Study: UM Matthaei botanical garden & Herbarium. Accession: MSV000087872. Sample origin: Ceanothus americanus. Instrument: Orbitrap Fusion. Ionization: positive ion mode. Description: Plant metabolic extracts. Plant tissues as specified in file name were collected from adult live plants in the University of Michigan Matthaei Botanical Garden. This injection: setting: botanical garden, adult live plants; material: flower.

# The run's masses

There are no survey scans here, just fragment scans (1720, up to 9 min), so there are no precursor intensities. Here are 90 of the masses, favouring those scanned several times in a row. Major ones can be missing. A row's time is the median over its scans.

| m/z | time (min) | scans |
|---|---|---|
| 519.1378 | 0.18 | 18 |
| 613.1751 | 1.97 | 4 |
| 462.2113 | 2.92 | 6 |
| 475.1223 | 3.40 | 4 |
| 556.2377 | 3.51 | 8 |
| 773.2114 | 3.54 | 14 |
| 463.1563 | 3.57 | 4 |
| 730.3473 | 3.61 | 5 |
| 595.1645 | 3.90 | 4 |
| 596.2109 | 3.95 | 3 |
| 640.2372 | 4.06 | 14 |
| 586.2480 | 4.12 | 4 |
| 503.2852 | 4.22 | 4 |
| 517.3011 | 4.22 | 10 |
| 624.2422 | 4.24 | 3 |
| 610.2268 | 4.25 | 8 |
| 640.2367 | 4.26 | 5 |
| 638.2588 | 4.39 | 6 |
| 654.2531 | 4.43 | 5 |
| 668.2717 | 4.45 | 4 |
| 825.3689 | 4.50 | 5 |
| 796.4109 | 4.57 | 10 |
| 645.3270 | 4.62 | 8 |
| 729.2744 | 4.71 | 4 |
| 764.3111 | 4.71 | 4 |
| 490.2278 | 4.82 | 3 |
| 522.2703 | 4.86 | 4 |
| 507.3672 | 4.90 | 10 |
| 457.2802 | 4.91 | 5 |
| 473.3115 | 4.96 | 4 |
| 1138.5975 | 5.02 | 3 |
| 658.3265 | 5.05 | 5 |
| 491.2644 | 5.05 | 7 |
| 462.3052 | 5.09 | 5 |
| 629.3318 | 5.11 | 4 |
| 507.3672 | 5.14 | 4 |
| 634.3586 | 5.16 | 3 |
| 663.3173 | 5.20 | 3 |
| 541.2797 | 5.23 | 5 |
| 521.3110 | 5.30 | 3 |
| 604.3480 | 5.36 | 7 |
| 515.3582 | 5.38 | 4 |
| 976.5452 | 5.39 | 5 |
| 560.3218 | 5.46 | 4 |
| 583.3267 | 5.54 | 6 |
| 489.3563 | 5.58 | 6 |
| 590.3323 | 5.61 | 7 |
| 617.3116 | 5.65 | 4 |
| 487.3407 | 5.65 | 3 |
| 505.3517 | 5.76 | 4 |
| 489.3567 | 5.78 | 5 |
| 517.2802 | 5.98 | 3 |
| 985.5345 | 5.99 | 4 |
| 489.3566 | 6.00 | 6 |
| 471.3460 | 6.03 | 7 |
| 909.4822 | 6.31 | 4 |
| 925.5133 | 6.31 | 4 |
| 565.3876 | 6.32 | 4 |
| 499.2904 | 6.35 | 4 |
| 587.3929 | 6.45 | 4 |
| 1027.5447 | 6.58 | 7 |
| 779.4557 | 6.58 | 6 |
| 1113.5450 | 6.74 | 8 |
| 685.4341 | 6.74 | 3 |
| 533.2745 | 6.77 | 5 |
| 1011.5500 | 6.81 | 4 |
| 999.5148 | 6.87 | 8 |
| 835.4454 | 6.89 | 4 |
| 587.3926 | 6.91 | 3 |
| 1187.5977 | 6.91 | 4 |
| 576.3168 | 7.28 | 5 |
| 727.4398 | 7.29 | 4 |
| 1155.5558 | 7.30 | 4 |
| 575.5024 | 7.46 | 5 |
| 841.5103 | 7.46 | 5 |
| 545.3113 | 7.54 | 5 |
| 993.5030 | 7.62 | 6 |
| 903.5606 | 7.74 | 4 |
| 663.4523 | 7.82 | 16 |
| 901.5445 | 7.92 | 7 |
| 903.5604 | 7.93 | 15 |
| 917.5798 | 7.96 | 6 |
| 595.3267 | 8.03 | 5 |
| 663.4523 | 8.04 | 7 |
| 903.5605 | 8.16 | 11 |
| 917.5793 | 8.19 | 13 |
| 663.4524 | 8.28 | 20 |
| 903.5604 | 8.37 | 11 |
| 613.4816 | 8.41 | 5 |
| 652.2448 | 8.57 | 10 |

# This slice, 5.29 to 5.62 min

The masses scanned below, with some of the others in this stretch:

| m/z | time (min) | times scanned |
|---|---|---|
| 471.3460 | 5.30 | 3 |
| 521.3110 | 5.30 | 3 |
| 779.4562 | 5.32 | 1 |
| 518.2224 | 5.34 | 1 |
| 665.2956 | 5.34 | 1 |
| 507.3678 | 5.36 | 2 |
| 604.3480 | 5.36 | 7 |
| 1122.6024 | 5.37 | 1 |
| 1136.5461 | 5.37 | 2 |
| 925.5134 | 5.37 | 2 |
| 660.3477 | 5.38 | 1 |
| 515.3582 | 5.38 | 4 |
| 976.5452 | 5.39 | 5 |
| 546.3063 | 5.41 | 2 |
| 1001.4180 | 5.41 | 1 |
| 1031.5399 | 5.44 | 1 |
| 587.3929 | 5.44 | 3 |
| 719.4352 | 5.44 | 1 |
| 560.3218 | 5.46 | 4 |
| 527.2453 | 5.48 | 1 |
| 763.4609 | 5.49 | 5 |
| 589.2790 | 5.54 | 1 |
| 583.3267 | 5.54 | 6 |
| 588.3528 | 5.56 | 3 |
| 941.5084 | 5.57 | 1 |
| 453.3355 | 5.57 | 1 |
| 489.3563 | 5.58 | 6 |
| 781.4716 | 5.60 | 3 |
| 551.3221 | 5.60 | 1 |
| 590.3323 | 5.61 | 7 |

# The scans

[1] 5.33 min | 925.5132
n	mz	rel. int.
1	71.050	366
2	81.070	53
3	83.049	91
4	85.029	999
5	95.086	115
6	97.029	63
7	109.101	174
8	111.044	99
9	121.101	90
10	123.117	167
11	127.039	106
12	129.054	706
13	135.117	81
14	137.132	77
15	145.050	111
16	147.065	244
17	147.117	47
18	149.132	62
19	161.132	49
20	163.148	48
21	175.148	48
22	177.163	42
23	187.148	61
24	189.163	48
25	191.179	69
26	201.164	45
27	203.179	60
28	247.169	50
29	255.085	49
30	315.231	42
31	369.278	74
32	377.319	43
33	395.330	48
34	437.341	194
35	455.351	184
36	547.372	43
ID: Best ion formula, uncertain: C48H77O17+.
Assigned peaks:
455.351 C30H47O3+
437.341 C30H45O2+
395.330 C28H43O+
377.319 C28H41+
369.278 C25H37O2+
315.231 C21H31O2+
255.085 C12H15O6+
247.169 C16H23O2+
203.179 C15H23+
201.164 C15H21+
191.179 C14H23+
189.163 C14H21+
187.148 C14H19+
177.163 C13H21+
175.148 C13H19+
163.148 C12H19+
161.132 C12H17+
149.132 C11H17+
147.117 C11H15+
147.065 C6H11O4+
145.050 C6H9O4+
137.132 C10H17+
135.117 C10H15+
129.054 C6H9O3+
127.039 C6H7O3+
123.117 C9H15+
121.101 C9H13+
111.044 C6H7O2+
109.101 C8H13+
97.029 C5H5O2+
95.086 C7H11+
85.029 C4H5O2+
83.049 C5H7O+
81.070 C6H9+
71.050 C4H7O+

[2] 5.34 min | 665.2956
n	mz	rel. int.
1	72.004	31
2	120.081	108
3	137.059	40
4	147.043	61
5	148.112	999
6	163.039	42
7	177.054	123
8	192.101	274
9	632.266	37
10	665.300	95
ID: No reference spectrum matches. Ranked ion formulas (unconfirmed): C25H49N2O18+ 0.35. Low-mass fragments fit 148.112 C10H14N+, 120.081 C8H10N+.

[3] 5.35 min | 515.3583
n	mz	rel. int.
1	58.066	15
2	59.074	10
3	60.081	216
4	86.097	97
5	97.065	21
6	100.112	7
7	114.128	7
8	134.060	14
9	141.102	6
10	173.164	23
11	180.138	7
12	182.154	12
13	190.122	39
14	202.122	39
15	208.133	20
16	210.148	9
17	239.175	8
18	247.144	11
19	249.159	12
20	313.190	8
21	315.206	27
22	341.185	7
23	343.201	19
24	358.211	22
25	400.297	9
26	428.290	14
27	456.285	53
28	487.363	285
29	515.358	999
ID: Composition C29H47N4O4+; not identified further.
Assigned peaks:
515.358 C29H47N4O4+ precursor
487.363 C28H47N4O3+ loss of CO
456.285 C26H38N3O4+ loss of C3H9N
428.290 C25H38N3O3+ loss of C4H9NO
358.211 C20H28N3O3+
343.201 C20H27N2O3+
315.206 C19H27N2O2+
249.159 C14H21N2O2+
208.133 C12H18NO2+
202.122 C13H16NO+
190.122 C12H16NO+
182.154 C11H20NO+
173.164 C9H21N2O+
134.060 C8H8NO+
97.065 C6H9O+
86.097 C5H12N+
60.081 C3H10N+
58.066 C3H8N+
Structure candidates for C29H47N4O4 [M]+, most likely first:
CC(C)CC1NC(=O)C(NC(=O)C(CC(C)C)[N+](C)(C)C)C(C(C)C)Oc2ccc(cc2)C=CNC1=O: 13%
something else: 87%

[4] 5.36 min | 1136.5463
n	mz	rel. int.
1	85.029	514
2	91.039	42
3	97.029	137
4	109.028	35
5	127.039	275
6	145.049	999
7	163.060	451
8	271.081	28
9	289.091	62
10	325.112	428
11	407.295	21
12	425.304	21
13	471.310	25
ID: Ion C53H86NO25+, likely [M+NH4]+ of C53H82O25; structure open.
Assigned peaks:
325.112 C12H21O10+
289.091 C12H17O8+
163.060 C6H11O5+
145.049 C6H9O4+
127.039 C6H7O3+
97.029 C5H5O2+
91.039 C3H7O3+
85.029 C4H5O2+

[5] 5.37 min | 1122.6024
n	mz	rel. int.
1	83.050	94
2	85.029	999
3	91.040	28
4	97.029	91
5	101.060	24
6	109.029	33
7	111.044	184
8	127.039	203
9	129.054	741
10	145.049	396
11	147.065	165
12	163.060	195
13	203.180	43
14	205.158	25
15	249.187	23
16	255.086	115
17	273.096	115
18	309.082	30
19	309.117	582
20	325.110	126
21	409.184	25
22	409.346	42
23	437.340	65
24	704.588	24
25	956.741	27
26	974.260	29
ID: [M+NH4]+ of C54H88O23; a weak lead is CC1OC(OC2C(CO)OC(OC3CCC4(C)C(CCC5(C)C4CC=C4C6CC(C)(C)CCC6(C(=O)OC6OC(COC7OC(CO)C(O)C(O)C7O)C(O)C(O)C6O)CCC45C)C3(C)CO)C(O)C2O)C(O)C(O)C1O or something close to it.
Assigned peaks:
437.340 C30H45O2+
409.346 C29H45O+
325.110 C22H15NO2+•
309.117 C12H21O9+
273.096 C12H17O7+
255.086 C12H15O6+
203.180 C15H23+
163.060 C6H11O5+
147.065 C6H11O4+
145.049 C6H9O4+
129.054 C6H9O3+
127.039 C6H7O3+
111.044 C6H7O2+
97.029 C5H5O2+
85.029 C4H5O2+
83.050 C5H7O+

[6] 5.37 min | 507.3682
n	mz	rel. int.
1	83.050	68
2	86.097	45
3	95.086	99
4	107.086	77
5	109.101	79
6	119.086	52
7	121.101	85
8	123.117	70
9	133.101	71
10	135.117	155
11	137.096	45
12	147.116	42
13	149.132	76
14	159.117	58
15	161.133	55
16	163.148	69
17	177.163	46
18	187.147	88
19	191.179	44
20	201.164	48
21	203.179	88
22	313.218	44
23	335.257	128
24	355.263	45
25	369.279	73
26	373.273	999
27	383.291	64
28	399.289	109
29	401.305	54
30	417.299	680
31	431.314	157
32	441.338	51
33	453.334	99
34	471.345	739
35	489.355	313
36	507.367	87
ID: Composition C30H51O6+; not identified further.
Assigned peaks:
507.367 C30H51O6+ precursor
489.355 C30H49O5+ loss of H2O
471.345 C30H47O4+ loss of 2 H2O
453.334 C30H45O3+ loss of 3 H2O
441.338 C29H45O3+
431.314 C27H43O4+ loss of C3H8O2
417.299 C26H41O4+ loss of C4H10O2
401.305 C26H41O3+
373.273 C24H37O3+
335.257 C21H35O3+
203.179 C15H23+
201.164 C15H21+
191.179 C14H23+
187.147 C14H19+
177.163 C13H21+
163.148 C12H19+
161.133 C12H17+
159.117 C12H15+
149.132 C11H17+
147.116 C11H15+
137.096 C9H13O+
135.117 C10H15+
133.101 C10H13+
123.117 C9H15+
121.101 C9H13+
119.086 C9H11+
109.101 C8H13+
107.086 C8H11+
95.086 C7H11+
83.050 C5H7O+

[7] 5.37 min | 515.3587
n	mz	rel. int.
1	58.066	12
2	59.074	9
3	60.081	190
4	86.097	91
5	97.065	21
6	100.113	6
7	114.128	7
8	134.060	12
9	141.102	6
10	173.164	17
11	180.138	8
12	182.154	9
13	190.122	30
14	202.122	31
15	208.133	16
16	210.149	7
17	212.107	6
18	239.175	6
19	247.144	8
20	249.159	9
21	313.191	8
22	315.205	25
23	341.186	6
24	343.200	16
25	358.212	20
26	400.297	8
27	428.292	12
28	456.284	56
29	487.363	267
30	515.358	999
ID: Composition C29H47N4O4+; not identified further. Likely class: Carboxylic acids and derivatives.
Assigned peaks:
515.358 C29H47N4O4+ precursor
487.363 C28H47N4O3+ loss of CO
456.284 C26H38N3O4+ loss of C3H9N
428.292 C25H38N3O3+ loss of C4H9NO
358.212 C20H28N3O3+
343.200 C20H27N2O3+
315.205 C19H27N2O2+
208.133 C12H18NO2+
202.122 C13H16NO+
190.122 C12H16NO+
173.164 C9H21N2O+
134.060 C8H8NO+
97.065 C6H9O+
86.097 C5H12N+
60.081 C3H10N+
58.066 C3H8N+
Structure candidates for C29H47N4O4 [M]+, most likely first:
CC(C)CC1NC(=O)C(NC(=O)C(CC(C)C)[N+](C)(C)C)C(C(C)C)Oc2ccc(cc2)C=CNC1=O: 13%
something else: 87%

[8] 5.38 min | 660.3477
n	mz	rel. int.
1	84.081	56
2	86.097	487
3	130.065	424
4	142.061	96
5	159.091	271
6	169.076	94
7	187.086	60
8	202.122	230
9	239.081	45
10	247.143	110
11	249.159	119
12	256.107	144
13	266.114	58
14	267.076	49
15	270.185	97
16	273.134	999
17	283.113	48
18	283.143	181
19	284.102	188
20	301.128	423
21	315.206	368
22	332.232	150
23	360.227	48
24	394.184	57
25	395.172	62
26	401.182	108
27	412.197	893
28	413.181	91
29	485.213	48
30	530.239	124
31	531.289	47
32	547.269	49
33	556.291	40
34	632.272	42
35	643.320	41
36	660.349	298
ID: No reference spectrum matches. Ranked ion formulas (unconfirmed): C34H50N3O10+ 0.11. Low-mass fragments fit 159.091 C10H11N2+, 142.061 C5H8N3O2+, 130.065 C9H8N+, 86.097 C5H12N+, 84.081 C5H10N+.

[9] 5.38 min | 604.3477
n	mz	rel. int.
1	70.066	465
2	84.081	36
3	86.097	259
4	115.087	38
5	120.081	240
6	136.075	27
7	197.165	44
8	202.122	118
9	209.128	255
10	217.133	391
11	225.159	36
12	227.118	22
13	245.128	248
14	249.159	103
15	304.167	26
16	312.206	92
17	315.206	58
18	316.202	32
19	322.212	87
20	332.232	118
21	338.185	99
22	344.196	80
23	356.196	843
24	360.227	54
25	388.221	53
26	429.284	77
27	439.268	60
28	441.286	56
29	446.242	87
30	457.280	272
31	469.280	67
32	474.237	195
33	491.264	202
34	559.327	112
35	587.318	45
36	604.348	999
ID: Ion C34H46N5O5+, likely [M+H]+ of C34H45N5O5; structure open.
Assigned peaks:
604.348 C34H46N5O5+ precursor
559.327 C33H43N4O4+ loss of CH3NO
491.264 C28H35N4O4+
474.237 C28H32N3O4+
469.280 C26H37N4O4+
457.280 C25H37N4O4+
446.242 C27H32N3O3+
441.286 C25H37N4O3+
439.268 C25H35N4O3+
429.284 C24H37N4O3+
388.221 C21H30N3O4+
360.227 C20H30N3O3+
356.196 C20H26N3O3+
344.196 C19H26N3O3+
338.185 C20H24N3O2+
332.232 C19H30N3O2+
322.212 C17H28N3O3+
315.206 C19H27N2O2+
312.206 C19H26N3O+
249.159 C14H21N2O2+
245.128 C14H17N2O2+
217.133 C13H17N2O+
209.128 C11H17N2O2+
202.122 C13H16NO+
197.165 C11H21N2O+
120.081 C8H10N+
115.087 C5H11N2O+
86.097 C5H12N+
84.081 C5H10N+
70.066 C4H8N+
Structure candidates for C34H45N5O5 [M+H]+, most likely first:
CCC(C)C1NC(=O)C(NC(=O)C2CCCN2C(=O)C(N)Cc2ccccc2)C(C(C)C)Oc2ccc(cc2)C=CNC1=O (in silico): 5%
CC(C)CC1NC(=O)C(NC(=O)C2CCCN2C(=O)C(N)Cc2ccccc2)C(C(C)C)Oc2ccc(cc2)C=CNC1=O (in silico): 5%
something else: 90%

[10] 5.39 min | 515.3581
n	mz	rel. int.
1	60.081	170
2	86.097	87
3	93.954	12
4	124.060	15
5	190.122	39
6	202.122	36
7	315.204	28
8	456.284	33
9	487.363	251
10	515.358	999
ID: Composition C29H47N4O4+; not identified further.
Assigned peaks:
515.358 C29H47N4O4+ precursor
487.363 C28H47N4O3+ loss of CO
456.284 C26H38N3O4+ loss of C3H9N
202.122 C13H16NO+
190.122 C12H16NO+
124.060 C3H10NO4+
86.097 C5H12N+
60.081 C3H10N+
Structure candidates for C29H47N4O4 [M]+, most likely first:
CC(C)CC1NC(=O)C(NC(=O)C(CC(C)C)[N+](C)(C)C)C(C(C)C)Oc2ccc(cc2)C=CNC1=O: 13%
something else: 87%

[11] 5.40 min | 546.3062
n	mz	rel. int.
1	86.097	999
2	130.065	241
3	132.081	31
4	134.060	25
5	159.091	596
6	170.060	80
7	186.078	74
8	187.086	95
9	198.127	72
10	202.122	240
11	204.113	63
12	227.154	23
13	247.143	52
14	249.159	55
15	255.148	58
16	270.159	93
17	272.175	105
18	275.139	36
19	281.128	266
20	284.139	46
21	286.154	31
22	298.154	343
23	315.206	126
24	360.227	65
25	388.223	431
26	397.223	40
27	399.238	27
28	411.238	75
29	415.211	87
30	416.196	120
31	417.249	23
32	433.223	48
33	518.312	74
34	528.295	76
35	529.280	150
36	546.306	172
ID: Ion C31H40N5O4+, likely [M+H]+ of C31H39N5O4; structure open. Likely class: Carboxylic acids and derivatives.
Assigned peaks:
546.306 C31H40N5O4+ precursor
529.280 C31H37N4O4+ loss of NH3
528.295 C31H38N5O3+ loss of H2O
518.312 C30H40N5O3+ loss of CO
433.223 C25H29N4O3+
416.196 C25H26N3O3+
415.211 C25H27N4O2+
411.238 C23H31N4O3+
397.223 C22H29N4O3+
388.223 C21H30N3O4+
360.227 C20H30N3O3+
315.206 C19H27N2O2+
298.154 C17H20N3O2+
284.139 C16H18N3O2+
281.128 C17H17N2O2+
272.175 C16H22N3O+
270.159 C16H20N3O+
255.148 C16H19N2O+
249.159 C14H21N2O2+
247.143 C14H19N2O2+
204.113 C11H14N3O+
202.122 C13H16NO+
198.127 C14H16N+
187.086 C11H11N2O+
170.060 C11H8NO+
159.091 C10H11N2+
130.065 C9H8N+
86.097 C5H12N+

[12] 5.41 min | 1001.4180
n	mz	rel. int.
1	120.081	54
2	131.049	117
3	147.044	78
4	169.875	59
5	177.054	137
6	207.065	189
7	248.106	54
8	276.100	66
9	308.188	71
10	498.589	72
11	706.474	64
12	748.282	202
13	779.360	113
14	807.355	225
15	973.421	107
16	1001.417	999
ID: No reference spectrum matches. Formula: undetermined. Mass differences fit CO to 973.421. Low-mass fragments fit 120.081 C8H10N+.

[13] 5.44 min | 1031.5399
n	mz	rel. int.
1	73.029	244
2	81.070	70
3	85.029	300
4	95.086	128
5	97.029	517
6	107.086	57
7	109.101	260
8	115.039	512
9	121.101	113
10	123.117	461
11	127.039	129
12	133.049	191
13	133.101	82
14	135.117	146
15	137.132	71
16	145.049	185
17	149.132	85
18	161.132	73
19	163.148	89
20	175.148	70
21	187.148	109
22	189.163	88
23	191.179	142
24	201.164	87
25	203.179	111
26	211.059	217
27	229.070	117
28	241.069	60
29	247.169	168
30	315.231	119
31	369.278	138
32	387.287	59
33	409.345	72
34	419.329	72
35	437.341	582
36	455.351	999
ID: [M+H]+ of C51H82O21; a weak lead is Hovenoside G, CC(C)=CC1CC(C)(O)C2C3CCC4C5(C)CCC(OC6OCC(O)C(OC7OC(CO)C(O)C(O)C7OC7OCC(O)C(O)C7O)C6OC6OCC(O)C(O)C6O)C(C)(C)C5CCC4(C)C34COC2(C4)O1 or something close to it.
Assigned peaks:
455.351 C30H47O3+
437.341 C30H45O2+
419.329 C30H43O+
409.345 C29H45O+
369.278 C25H37O2+
315.231 C21H31O2+
247.169 C16H23O2+
241.069 C11H13O6+
229.070 C10H13O6+
211.059 C10H11O5+
203.179 C15H23+
201.164 C15H21+
191.179 C14H23+
189.163 C14H21+
187.148 C14H19+
175.148 C13H19+
163.148 C12H19+
161.132 C12H17+
149.132 C11H17+
145.049 C6H9O4+
137.132 C10H17+
135.117 C10H15+
133.101 C10H13+
133.049 C5H9O4+
127.039 C6H7O3+
123.117 C9H15+
121.101 C9H13+
115.039 C5H7O3+
109.101 C8H13+
107.086 C8H11+
97.029 C5H5O2+
95.086 C7H11+
85.029 C4H5O2+
81.070 C6H9+
73.029 C3H5O2+

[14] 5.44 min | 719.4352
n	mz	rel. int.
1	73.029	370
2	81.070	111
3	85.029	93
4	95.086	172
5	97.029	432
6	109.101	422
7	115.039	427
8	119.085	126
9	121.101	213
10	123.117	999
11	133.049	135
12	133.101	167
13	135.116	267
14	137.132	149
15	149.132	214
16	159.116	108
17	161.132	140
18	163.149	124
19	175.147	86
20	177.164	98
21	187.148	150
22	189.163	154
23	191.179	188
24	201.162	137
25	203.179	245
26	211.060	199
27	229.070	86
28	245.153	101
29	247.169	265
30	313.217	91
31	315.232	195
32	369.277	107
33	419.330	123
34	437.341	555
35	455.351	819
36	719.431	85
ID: Ion C40H63O11+, likely [M+H]+ of C40H62O11; structure open.
Assigned peaks:
719.431 C40H63O11+ precursor
455.351 C30H47O3+
437.341 C30H45O2+
419.330 C30H43O+
369.277 C25H37O2+
315.232 C21H31O2+
313.217 C21H29O2+
247.169 C16H23O2+
245.153 C16H21O2+
229.070 C10H13O6+
211.060 C10H11O5+
203.179 C15H23+
191.179 C14H23+
189.163 C14H21+
187.148 C14H19+
177.164 C13H21+
175.147 C13H19+
163.149 C12H19+
161.132 C12H17+
159.116 C12H15+
149.132 C11H17+
137.132 C10H17+
135.116 C10H15+
133.101 C10H13+
133.049 C5H9O4+
123.117 C9H15+
121.101 C9H13+
119.085 C9H11+
115.039 C5H7O3+
109.101 C8H13+
97.029 C5H5O2+
95.086 C7H11+
85.029 C4H5O2+
81.070 C6H9+
73.029 C3H5O2+

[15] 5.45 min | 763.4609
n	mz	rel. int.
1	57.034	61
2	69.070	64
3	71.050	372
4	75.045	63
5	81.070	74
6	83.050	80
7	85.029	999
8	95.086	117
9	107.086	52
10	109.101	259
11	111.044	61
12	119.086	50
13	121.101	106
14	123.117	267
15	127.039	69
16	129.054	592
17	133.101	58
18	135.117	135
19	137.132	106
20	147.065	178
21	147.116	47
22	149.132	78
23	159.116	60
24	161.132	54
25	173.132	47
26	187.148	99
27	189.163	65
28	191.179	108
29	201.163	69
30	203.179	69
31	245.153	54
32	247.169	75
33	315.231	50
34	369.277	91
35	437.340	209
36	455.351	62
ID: Composition C42H67O12+; not identified further.
Assigned peaks:
455.351 C30H47O3+
437.340 C30H45O2+
369.277 C25H37O2+
315.231 C21H31O2+
247.169 C16H23O2+
245.153 C16H21O2+
203.179 C15H23+
201.163 C15H21+
191.179 C14H23+
189.163 C14H21+
187.148 C14H19+
173.132 C13H17+
161.132 C12H17+
159.116 C12H15+
149.132 C11H17+
147.116 C11H15+
147.065 C6H11O4+
137.132 C10H17+
135.117 C10H15+
133.101 C10H13+
129.054 C6H9O3+
127.039 C6H7O3+
123.117 C9H15+
121.101 C9H13+
119.086 C9H11+
111.044 C6H7O2+
109.101 C8H13+
107.086 C8H11+
95.086 C7H11+
85.029 C4H5O2+
83.050 C5H7O+
81.070 C6H9+
75.045 C3H7O2+
71.050 C4H7O+
69.070 C5H9+
57.034 C3H5O+

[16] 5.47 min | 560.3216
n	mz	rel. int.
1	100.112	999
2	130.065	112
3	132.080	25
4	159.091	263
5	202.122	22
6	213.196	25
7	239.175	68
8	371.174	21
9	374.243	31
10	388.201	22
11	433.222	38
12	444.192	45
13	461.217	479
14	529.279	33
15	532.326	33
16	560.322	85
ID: Ion C32H42N5O4+, likely [M+H]+ of C32H41N5O4; structure open.
Assigned peaks:
560.322 C32H42N5O4+ precursor
461.217 C26H29N4O4+ loss of C6H13N
444.192 C26H26N3O4+
239.175 C13H23N2O2+
159.091 C10H11N2+
130.065 C9H8N+
100.112 C6H14N+

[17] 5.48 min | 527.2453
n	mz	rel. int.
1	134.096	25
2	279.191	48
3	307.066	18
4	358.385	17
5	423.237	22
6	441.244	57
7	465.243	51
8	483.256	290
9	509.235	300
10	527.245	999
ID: Ion C24H40NaO11+, likely [M+Na]+ of C24H40O11; structure open.
Assigned peaks:
527.245 C24H40NaO11+ precursor
509.235 C24H38NaO10+ loss of H2O
483.256 C23H40NaO9+ loss of CO2
465.243 C23H38NaO8+ loss of CH2O3
441.244 C21H38NaO8+ loss of C3H2O3
307.066 C11H15O10+

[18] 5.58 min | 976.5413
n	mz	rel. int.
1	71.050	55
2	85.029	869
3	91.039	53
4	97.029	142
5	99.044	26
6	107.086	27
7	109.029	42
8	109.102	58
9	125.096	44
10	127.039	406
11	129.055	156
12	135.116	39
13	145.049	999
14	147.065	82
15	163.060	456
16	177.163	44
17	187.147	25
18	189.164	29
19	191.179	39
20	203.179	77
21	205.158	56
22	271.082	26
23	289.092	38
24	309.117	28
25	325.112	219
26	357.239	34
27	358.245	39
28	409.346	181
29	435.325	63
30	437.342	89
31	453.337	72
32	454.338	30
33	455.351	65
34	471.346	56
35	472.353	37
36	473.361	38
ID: [M+NH4]+ of C48H78O19; a weak lead is CC1(C)CCC2(C(=O)O)CCC3(C)C(=CCC4C5(C)CCC(OC6OC(CO)C(O)C(OC7OC(CO)C(O)C(O)C7O)C6OC6OC(CO)C(O)C(O)C6O)C(C)(CO)C5CCC43C)C2C1 or something close to it.
Assigned peaks:
471.346 C30H47O4+
455.351 C30H47O3+
453.337 C30H45O3+
437.342 C30H45O2+
435.325 C30H43O2+
409.346 C29H45O+
325.112 C12H21O10+
205.158 C14H21O+
203.179 C15H23+
177.163 C13H21+
163.060 C6H11O5+
147.065 C6H11O4+
145.049 C6H9O4+
129.055 C6H9O3+
127.039 C6H7O3+
125.096 C8H13O+
109.102 C8H13+
109.029 C6H5O2+
97.029 C5H5O2+
91.039 C3H7O3+
85.029 C4H5O2+
71.050 C4H7O+

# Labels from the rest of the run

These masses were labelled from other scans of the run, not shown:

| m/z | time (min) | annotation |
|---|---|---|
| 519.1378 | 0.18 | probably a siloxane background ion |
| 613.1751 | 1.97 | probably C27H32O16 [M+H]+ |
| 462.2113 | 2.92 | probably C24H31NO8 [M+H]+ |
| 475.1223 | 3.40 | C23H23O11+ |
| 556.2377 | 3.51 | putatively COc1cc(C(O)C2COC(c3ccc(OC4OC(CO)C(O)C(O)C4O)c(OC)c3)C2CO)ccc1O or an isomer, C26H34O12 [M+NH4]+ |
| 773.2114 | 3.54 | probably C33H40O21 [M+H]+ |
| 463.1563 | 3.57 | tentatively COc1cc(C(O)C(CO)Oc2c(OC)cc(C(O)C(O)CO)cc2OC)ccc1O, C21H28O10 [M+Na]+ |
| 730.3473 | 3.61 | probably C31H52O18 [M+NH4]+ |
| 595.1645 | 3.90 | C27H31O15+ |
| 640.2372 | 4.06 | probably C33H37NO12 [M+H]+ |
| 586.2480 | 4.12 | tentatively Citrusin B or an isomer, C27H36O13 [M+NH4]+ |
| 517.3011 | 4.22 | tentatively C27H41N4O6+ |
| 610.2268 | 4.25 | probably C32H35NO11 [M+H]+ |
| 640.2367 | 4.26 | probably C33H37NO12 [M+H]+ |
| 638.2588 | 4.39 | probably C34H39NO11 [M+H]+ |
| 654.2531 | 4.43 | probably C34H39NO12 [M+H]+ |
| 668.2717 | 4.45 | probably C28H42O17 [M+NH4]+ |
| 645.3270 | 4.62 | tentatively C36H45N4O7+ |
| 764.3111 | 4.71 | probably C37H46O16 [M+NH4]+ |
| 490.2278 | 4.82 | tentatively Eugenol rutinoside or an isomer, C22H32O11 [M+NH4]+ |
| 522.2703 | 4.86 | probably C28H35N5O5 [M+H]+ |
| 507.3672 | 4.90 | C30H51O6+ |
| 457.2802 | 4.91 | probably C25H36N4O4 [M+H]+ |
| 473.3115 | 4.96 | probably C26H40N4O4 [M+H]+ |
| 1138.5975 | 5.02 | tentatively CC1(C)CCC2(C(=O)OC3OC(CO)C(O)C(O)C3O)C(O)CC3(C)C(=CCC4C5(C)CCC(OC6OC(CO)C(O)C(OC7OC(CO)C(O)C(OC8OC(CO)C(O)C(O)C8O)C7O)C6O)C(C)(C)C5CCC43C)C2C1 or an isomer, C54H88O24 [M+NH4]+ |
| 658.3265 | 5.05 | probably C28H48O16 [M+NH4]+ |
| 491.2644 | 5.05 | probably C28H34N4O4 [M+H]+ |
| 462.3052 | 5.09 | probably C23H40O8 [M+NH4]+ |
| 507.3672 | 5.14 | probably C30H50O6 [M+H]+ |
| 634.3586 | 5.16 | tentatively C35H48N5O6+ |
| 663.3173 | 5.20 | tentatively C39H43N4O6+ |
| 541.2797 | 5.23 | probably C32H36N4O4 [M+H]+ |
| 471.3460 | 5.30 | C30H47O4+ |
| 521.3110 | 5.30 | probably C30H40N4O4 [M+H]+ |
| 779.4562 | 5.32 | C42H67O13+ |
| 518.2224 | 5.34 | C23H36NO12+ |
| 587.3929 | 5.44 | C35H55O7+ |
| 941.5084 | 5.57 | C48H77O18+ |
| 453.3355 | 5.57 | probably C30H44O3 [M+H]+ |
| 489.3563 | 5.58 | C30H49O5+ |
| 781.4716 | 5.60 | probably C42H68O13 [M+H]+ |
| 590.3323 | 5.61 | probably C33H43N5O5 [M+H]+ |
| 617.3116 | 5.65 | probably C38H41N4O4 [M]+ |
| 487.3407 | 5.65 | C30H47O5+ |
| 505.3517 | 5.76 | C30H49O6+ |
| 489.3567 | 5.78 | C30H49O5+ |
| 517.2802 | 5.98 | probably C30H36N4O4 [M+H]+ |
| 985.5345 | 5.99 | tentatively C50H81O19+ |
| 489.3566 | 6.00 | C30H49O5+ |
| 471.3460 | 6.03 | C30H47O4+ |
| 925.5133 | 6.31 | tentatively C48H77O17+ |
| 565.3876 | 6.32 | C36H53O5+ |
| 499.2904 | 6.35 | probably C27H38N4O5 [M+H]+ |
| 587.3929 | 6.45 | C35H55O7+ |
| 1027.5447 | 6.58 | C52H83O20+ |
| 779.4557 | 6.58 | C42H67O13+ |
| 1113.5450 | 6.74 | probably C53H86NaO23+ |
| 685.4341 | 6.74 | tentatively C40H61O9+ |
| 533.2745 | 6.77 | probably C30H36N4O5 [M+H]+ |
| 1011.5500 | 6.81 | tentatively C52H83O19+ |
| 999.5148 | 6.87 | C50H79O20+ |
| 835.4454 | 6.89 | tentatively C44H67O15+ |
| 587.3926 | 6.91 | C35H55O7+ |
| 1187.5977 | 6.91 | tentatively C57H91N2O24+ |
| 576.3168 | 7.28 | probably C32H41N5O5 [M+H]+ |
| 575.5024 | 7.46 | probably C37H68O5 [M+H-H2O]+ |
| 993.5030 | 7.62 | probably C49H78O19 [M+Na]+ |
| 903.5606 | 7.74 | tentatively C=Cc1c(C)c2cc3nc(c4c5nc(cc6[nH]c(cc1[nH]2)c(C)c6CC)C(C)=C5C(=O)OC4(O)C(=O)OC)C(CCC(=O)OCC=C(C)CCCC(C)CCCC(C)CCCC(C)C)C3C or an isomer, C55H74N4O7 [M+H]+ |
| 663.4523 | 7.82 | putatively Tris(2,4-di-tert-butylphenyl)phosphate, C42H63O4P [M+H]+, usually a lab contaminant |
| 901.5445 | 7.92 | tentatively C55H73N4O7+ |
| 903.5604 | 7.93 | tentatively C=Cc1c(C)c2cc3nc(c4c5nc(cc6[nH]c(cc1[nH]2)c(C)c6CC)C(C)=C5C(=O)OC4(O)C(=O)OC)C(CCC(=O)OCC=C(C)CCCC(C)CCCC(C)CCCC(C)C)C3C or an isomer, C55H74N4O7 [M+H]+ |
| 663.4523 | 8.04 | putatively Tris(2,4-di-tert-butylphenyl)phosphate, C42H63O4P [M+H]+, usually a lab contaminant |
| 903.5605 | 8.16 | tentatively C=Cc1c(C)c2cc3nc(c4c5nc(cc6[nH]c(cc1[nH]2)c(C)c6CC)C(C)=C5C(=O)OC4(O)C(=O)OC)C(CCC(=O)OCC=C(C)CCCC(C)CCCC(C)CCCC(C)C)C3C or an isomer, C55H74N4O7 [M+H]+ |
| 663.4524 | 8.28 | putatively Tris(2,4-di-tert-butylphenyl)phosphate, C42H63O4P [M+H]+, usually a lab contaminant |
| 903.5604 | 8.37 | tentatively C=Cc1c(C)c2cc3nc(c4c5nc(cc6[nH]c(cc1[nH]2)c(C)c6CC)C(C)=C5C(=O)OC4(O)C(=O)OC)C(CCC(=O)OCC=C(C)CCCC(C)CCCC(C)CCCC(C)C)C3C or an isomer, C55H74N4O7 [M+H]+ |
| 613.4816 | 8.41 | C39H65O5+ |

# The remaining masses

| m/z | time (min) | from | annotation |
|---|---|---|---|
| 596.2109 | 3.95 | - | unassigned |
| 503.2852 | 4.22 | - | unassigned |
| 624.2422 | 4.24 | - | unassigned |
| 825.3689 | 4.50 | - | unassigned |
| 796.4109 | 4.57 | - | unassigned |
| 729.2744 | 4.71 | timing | probably [M+H-H2O]+ of the molecule that gives 764.3111 (C37H46O16) |
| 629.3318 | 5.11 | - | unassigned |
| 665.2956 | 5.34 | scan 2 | unassigned |
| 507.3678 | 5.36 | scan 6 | C30H51O6+ |
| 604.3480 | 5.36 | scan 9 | probably C34H45N5O5 [M+H]+ |
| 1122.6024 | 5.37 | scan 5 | tentatively CC1OC(OC2C(CO)OC(OC3CCC4(C)C(CCC5(C)C4CC=C4C6CC(C)(C)CCC6(C(=O)OC6OC(COC7OC(CO)C(O)C(O)C7O)C(O)C(O)C6O)CCC45C)C3(C)CO)C(O)C2O)C(O)C(O)C1O or an isomer, C54H88O23 [M+NH4]+ |
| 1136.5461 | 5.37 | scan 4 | probably C53H82O25 [M+NH4]+ |
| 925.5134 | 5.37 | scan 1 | tentatively C48H77O17+ |
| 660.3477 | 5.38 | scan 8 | unassigned |
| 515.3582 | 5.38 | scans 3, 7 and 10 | C29H47N4O4+ |
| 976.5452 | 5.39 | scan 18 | tentatively CC1(C)CCC2(C(=O)O)CCC3(C)C(=CCC4C5(C)CCC(OC6OC(CO)C(O)C(OC7OC(CO)C(O)C(O)C7O)C6OC6OC(CO)C(O)C(O)C6O)C(C)(CO)C5CCC43C)C2C1 or an isomer, C48H78O19 [M+NH4]+ |
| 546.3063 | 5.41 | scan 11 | probably C31H39N5O4 [M+H]+ |
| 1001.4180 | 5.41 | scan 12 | unassigned |
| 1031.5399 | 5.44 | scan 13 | tentatively Hovenoside G or an isomer, C51H82O21 [M+H]+ |
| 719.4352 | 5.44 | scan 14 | probably C40H62O11 [M+H]+ |
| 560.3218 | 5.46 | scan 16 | probably C32H41N5O4 [M+H]+ |
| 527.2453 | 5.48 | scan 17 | probably C24H40O11 [M+Na]+ |
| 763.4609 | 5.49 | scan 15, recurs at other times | C42H67O12+ (perhaps background, or a peak's tail) |
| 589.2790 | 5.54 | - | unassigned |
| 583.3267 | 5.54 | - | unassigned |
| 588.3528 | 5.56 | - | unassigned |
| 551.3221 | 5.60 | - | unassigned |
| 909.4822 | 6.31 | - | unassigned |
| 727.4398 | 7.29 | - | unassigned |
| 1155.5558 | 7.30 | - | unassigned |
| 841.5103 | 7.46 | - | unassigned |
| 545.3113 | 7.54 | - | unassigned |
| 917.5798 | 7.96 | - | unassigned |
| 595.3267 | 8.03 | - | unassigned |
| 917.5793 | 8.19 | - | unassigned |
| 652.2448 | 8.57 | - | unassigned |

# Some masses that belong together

- At 4.71 min, 2 masses probably come from one molecule, C37H46O16: 764.3111 [M+NH4]+ and 729.2744 [M+H-H2O]+.